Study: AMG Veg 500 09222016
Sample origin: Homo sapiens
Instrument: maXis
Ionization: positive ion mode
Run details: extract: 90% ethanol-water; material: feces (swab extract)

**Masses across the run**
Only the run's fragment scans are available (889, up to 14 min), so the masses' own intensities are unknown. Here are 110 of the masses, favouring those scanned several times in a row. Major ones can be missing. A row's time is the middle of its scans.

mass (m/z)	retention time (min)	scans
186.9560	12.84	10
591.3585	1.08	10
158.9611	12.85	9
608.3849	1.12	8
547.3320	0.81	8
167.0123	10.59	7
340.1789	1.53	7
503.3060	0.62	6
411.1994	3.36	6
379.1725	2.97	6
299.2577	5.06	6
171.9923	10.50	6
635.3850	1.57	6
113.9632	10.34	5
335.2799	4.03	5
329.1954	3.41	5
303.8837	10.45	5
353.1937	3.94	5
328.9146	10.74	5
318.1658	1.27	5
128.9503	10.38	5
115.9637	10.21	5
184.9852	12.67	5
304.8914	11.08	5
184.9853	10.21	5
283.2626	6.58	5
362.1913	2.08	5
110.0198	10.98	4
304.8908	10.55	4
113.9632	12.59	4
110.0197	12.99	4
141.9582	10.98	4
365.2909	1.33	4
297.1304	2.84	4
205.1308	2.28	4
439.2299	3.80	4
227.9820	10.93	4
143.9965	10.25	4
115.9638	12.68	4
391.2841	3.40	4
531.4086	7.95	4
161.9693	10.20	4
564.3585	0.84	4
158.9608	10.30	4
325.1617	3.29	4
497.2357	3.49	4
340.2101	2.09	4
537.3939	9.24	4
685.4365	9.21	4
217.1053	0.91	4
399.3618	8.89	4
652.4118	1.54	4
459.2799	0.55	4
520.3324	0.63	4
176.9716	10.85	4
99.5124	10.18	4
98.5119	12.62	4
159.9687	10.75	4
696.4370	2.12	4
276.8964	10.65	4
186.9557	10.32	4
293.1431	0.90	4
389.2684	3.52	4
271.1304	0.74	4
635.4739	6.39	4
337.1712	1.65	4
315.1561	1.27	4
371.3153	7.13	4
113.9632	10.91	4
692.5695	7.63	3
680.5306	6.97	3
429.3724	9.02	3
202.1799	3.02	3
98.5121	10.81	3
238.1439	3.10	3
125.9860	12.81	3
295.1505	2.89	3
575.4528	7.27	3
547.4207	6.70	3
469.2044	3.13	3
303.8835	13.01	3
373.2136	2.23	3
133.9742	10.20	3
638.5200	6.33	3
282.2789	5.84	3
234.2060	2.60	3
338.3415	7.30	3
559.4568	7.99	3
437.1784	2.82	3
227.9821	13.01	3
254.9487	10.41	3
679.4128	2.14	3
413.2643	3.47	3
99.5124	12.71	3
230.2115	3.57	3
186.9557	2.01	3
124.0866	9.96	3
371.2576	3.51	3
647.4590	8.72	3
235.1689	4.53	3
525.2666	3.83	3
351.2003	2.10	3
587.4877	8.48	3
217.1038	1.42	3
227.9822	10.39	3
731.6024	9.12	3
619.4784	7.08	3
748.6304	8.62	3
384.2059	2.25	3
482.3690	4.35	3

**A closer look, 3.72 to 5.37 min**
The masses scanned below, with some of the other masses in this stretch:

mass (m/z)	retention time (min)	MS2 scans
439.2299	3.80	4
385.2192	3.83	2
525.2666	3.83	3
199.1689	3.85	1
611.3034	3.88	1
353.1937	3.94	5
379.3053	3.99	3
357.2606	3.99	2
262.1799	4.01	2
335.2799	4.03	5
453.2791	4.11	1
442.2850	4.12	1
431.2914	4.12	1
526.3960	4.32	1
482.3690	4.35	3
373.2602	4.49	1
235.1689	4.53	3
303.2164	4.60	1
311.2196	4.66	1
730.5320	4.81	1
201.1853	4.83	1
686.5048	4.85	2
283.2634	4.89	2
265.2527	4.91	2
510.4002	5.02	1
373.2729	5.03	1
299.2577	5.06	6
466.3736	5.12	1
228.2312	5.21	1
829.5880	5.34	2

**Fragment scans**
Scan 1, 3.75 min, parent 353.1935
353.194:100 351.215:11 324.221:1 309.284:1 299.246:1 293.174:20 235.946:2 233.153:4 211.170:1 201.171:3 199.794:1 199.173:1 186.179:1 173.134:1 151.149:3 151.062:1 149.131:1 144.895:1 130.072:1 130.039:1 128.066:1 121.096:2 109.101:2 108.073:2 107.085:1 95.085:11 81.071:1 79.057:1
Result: Tentative composition C17H30NaO6+. This scan alone may not settle the call.
Fragment ions:
353.194 C17H30NaO6+ precursor
293.174 C17H25O4+
233.153 C15H21O2+
149.131 C11H17+
109.101 C8H13+
107.085 C8H11+
95.085 C7H11+

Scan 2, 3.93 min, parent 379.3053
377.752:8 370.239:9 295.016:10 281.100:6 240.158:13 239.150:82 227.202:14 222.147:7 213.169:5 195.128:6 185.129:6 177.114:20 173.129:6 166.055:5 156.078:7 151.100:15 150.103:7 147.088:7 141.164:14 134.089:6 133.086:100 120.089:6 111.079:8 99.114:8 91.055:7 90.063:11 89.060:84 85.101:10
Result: The ion is C20H43O6+. This scan alone may not settle the call.

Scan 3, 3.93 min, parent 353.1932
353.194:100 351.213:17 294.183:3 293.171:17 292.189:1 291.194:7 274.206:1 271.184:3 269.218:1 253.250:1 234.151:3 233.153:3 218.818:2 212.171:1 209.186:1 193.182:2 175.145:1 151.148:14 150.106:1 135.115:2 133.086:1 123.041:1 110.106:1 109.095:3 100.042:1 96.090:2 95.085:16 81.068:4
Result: Tentative composition C17H30NaO6+. This scan alone may not settle the call.
Fragment ions:
353.194 C17H30NaO6+ precursor
294.183 C17H26O4+•
293.171 C15H26NaO4+ (loss of C2H4O2)
233.153 C15H21O2+
209.186 C12H26NaO+
151.148 C11H19+
133.086 C6H13O3+
123.041 C5H8NaO2+
95.085 C7H11+

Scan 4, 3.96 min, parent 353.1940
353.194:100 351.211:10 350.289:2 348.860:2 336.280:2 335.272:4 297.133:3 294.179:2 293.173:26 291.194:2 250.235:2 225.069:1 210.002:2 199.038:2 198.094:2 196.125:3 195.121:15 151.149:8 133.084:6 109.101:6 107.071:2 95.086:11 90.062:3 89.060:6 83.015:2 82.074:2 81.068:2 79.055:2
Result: Tentative composition C17H30NaO6+. This scan alone may not settle the call.
Fragment ions:
353.194 C17H30NaO6+ precursor
291.194 C16H28NaO3+ (loss of CH2O3)
195.121 C8H19O5+
109.101 C8H13+
107.071 C4H11O3+
89.060 C4H9O2+
79.055 C6H7+

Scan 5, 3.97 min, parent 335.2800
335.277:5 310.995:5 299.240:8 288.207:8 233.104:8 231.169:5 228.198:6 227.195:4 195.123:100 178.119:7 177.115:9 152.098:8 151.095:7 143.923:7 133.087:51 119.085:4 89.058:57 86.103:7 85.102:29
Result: The ion is C18H39O5+. This scan alone may not settle the call.

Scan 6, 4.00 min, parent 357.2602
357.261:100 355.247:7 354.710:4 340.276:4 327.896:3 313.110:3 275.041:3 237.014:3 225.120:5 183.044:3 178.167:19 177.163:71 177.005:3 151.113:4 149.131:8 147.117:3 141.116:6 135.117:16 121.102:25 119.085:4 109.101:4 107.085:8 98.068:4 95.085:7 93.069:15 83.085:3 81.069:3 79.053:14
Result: Likely formula C18H38O5 ([M+Na]+, ion C18H38NaO5+). This ion alone may not settle the call.
Fragment ions:
357.261 C18H38NaO5+ precursor
177.163 C13H21+
149.131 C11H17+
147.117 C11H15+
121.102 C9H13+
119.085 C9H11+
109.101 C8H13+
107.085 C8H11+
95.085 C7H11+
93.069 C7H9+
83.085 C6H11+
81.069 C6H9+
79.053 C6H7+

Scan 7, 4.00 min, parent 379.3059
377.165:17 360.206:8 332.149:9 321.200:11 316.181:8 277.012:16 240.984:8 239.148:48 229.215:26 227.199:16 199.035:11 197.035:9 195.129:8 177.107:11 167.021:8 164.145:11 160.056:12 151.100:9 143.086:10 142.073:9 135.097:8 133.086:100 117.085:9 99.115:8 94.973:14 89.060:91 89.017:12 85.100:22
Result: Likely formula C20H42O6 ([M+H]+, ion C20H43O6+). Likely class: Organooxygen compounds.
Fragment ions:
239.148 C10H23O6+
229.215 C14H29O2+
133.086 C6H13O3+
89.060 C4H9O2+
85.100 C6H13+
Possible structures for C20H42O6 [M+H]+ (probability):
2-[2-[2-[2-(2-decoxyethoxy)ethoxy]ethoxy]ethoxy]ethanol, CCCCCCCCCCOCCOCCOCCOCCOCCO 39%
CC(C)CCCCCCCOCCOCCOCCOCCOCCO 11%
CCCCCCC(C)CCOCCOCCOCCOCCOCCO 6%
CCCC(C)CCCCCOCCOCCOCCOCCOCCO 4%
not listed 40%

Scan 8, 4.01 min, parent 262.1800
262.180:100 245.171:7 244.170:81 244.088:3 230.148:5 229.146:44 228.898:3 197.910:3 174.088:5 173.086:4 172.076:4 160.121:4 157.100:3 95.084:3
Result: Likely formula C16H23NO2 ([M+H]+, ion C16H24NO2+). This scan alone may not settle the call.
Fragment ions:
262.180 C16H24NO2+ precursor
244.170 C16H22NO+ (loss of H2O)
229.146 C15H19NO+•

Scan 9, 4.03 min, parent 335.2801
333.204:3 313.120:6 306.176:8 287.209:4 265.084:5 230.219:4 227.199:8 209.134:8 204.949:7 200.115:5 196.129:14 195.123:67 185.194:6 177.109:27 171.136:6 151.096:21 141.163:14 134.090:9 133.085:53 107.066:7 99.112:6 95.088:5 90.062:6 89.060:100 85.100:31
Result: Elutes with scan 6, and together they fit one molecule, C18H38O5, as [M+Na]+ there and [M+H]+ here. The ion is then C18H39O5+.
Fragment ions:
151.096 C6H15O4+
141.163 C10H21+
Possible structures for C18H38O5 [M+H]+ (probability):
2-[2-[2-(2-decoxyethoxy)ethoxy]ethoxy]ethanol, CCCCCCCCCCOCCOCCOCCOCCO 28%
2-[2-[2-[2-(3-methylnonoxy)ethoxy]ethoxy]ethoxy]ethanol, CCCCCCC(C)CCOCCOCCOCCOCCO 4%
2-[2-[2-[2-(6-methylnonoxy)ethoxy]ethoxy]ethoxy]ethanol, CCCC(C)CCCCCOCCOCCOCCOCCO 3%
not listed 65%

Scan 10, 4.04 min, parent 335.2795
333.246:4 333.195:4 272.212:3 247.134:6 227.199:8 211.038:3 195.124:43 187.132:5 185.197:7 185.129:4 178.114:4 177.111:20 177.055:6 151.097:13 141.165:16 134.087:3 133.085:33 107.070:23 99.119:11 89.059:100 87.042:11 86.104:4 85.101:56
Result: Comes out with scan 6, and the two masses fit one molecule, C18H38O5, as [M+Na]+ there and [M+H]+ here. The ion is then C18H39O5+.
Fragment ions:
151.097 C6H15O4+
107.070 C4H11O3+
85.101 C6H13+
Possible structures for C18H38O5 [M+H]+ (probability):
2-[2-[2-(2-decoxyethoxy)ethoxy]ethoxy]ethanol, CCCCCCCCCCOCCOCCOCCOCCO 32%
2-[2-[2-[2-(6-methylnonoxy)ethoxy]ethoxy]ethoxy]ethanol, CCCC(C)CCCCCOCCOCCOCCOCCO 4%
2-[2-[2-[2-(4-methylnonoxy)ethoxy]ethoxy]ethoxy]ethanol, CCCCCC(C)CCCOCCOCCOCCOCCO 4%
2-[2-[2-[2-(3-methylnonoxy)ethoxy]ethoxy]ethoxy]ethanol, CCCCCCC(C)CCOCCOCCOCCOCCO 4%
2-[2-[2-[2-(2-methylnonoxy)ethoxy]ethoxy]ethoxy]ethanol, CCCCCCCC(C)COCCOCCOCCOCCO 3%
not listed 53%

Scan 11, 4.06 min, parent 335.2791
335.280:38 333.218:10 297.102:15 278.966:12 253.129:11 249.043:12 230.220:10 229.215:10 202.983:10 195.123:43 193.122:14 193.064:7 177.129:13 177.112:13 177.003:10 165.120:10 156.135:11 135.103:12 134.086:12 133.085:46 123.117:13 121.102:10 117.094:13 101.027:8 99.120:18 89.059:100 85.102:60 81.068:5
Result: Appears at about the same time as scan 6, and the two masses fit one molecule, C18H38O5, as [M+Na]+ there and [M+H]+ here. So this ion is probably C18H39O5+.

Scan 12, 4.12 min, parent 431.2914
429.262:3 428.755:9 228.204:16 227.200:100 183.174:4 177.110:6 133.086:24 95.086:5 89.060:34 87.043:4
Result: Formula: undetermined. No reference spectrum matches.

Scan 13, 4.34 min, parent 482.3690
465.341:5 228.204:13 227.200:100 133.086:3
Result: Likely CCCCCCCCCCCC(=O)OCCOCCOCCOCCOCCOCCO or a close isomer (C24H48O8, [M+NH4]+). Likely class: Fatty Acyls.
Fragment ions:
465.341 C24H49O8+ (loss of NH3)
227.200 C14H27O2+

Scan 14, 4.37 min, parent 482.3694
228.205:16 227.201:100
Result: Likely CCCCCCCCCCCC(=O)OCCOCCOCCOCCOCCOCCO or a close isomer (C24H48O8, [M+NH4]+).
Fragment ions:
227.201 C14H27O2+

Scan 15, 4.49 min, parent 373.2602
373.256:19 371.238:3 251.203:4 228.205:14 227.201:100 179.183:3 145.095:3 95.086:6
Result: Losses from the precursor: C6H10O4 to 227.201. Formula: undetermined. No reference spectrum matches.

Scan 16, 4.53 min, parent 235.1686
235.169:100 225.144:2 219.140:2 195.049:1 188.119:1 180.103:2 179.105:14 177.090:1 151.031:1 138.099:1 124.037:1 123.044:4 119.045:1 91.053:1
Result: Likely formula C15H22O2 ([M+H]+, ion C15H23O2+). This scan alone may not settle the call.
Fragment ions:
235.169 C15H23O2+ precursor
179.105 C11H15O2+ (loss of C4H8)
177.090 C11H13O2+ (loss of C4H10)
123.044 C7H7O2+
91.053 C7H7+

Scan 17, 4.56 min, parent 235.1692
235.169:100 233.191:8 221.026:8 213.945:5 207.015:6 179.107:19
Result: The ion is C15H23O2+. This scan alone may not settle the call.

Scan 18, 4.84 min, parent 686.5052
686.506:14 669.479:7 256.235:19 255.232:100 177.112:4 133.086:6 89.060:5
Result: Tentatively CCCCCCCCCCCCCC(=O)OCCOCCOCCOCCOCCOCCOCCOCCOCCOCCO or a related isomer (C34H68O12, [M+NH4]+).
Fragment ions:
686.506 C34H72NO12+ precursor
669.479 C34H69O12+ (loss of NH3)
255.232 C16H31O2+
133.086 C6H13O3+
89.060 C4H9O2+

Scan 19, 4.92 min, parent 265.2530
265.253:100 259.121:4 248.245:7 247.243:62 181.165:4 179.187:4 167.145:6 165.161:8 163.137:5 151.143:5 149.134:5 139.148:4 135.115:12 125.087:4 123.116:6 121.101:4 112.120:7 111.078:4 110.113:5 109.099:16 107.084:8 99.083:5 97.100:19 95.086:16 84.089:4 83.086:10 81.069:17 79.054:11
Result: The ion is C18H33O+.

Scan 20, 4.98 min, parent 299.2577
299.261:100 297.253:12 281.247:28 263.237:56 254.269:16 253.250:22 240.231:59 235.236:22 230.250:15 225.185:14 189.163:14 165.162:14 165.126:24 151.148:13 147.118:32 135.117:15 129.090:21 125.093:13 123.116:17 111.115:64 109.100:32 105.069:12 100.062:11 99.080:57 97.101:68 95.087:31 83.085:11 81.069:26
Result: Losses from the precursor: H2O to 281.247. Formula: undetermined. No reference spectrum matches.

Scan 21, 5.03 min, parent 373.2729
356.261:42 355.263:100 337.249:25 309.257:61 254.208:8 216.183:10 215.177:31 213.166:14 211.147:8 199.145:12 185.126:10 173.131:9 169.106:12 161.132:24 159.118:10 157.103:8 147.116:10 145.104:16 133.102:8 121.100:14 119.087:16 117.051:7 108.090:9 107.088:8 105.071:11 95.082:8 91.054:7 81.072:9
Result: The ion is C24H37O3+.
Fragment ions:
355.263 C24H35O2+ (loss of H2O)
309.257 C23H33+ (loss of CH2O2 + H2O)
211.147 C16H19+
161.132 C12H17+
147.116 C11H15+
133.102 C10H13+
121.100 C9H13+
91.054 C7H7+

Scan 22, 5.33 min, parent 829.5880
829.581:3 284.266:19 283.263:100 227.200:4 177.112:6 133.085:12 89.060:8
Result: Tentatively CCCCCCCCCCCCCCCC(=O)OCCOCCOCCOCCOCCOCCOCCOCCOCCOCCOCCOCCOCCO or a related isomer (C42H84O15, [M+H]+).
Fragment ions:
829.581 C42H85O15+ precursor
283.263 C18H35O2+
177.112 C8H17O4+
133.085 C6H13O3+
89.060 C4H9O2+

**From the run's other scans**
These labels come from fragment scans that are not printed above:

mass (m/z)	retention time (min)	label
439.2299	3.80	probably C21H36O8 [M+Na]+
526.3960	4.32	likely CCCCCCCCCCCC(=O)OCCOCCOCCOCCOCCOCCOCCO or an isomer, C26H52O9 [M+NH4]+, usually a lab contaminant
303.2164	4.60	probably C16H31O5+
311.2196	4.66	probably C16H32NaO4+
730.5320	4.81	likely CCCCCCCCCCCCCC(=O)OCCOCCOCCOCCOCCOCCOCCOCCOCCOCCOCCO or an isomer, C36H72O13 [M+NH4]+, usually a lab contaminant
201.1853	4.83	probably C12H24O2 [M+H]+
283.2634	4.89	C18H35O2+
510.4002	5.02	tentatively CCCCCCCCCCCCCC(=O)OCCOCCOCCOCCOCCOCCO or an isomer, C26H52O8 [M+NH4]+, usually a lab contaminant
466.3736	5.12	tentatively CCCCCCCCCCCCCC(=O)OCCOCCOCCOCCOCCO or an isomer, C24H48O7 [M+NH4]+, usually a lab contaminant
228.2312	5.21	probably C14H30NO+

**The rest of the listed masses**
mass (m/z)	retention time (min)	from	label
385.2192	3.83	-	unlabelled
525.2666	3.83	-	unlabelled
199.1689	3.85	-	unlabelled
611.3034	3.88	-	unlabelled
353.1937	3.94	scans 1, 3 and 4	tentatively C17H30NaO6+
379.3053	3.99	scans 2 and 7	probably C20H42O6 [M+H]+
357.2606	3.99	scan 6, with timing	probably [M+Na]+ of the molecule that gives 335.2799 (C18H38O5)
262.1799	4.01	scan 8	probably C16H23NO2 [M+H]+
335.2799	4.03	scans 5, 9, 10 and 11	probably C18H38O5 [M+H]+
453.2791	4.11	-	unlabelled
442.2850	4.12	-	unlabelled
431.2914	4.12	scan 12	unlabelled
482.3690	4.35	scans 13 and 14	likely CCCCCCCCCCCC(=O)OCCOCCOCCOCCOCCOCCO or an isomer, C24H48O8 [M+NH4]+, usually a lab contaminant
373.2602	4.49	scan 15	unlabelled
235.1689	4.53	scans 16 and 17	probably C15H22O2 [M+H]+
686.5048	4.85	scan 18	tentatively CCCCCCCCCCCCCC(=O)OCCOCCOCCOCCOCCOCCOCCOCCOCCOCCO or an isomer, C34H68O12 [M+NH4]+, usually a lab contaminant
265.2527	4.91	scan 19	probably C18H33O+
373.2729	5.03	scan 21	C24H37O3+
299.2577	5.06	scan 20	unlabelled
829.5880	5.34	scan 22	tentatively CCCCCCCCCCCCCCCC(=O)OCCOCCOCCOCCOCCOCCOCCOCCOCCOCCOCCOCCOCCO or an isomer, C42H84O15 [M+H]+, usually a lab contaminant

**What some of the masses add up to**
- At 4.03 min, 2 masses probably come from one molecule, C18H38O5: 335.2799 [M+H]+ and 357.2606 [M+Na]+.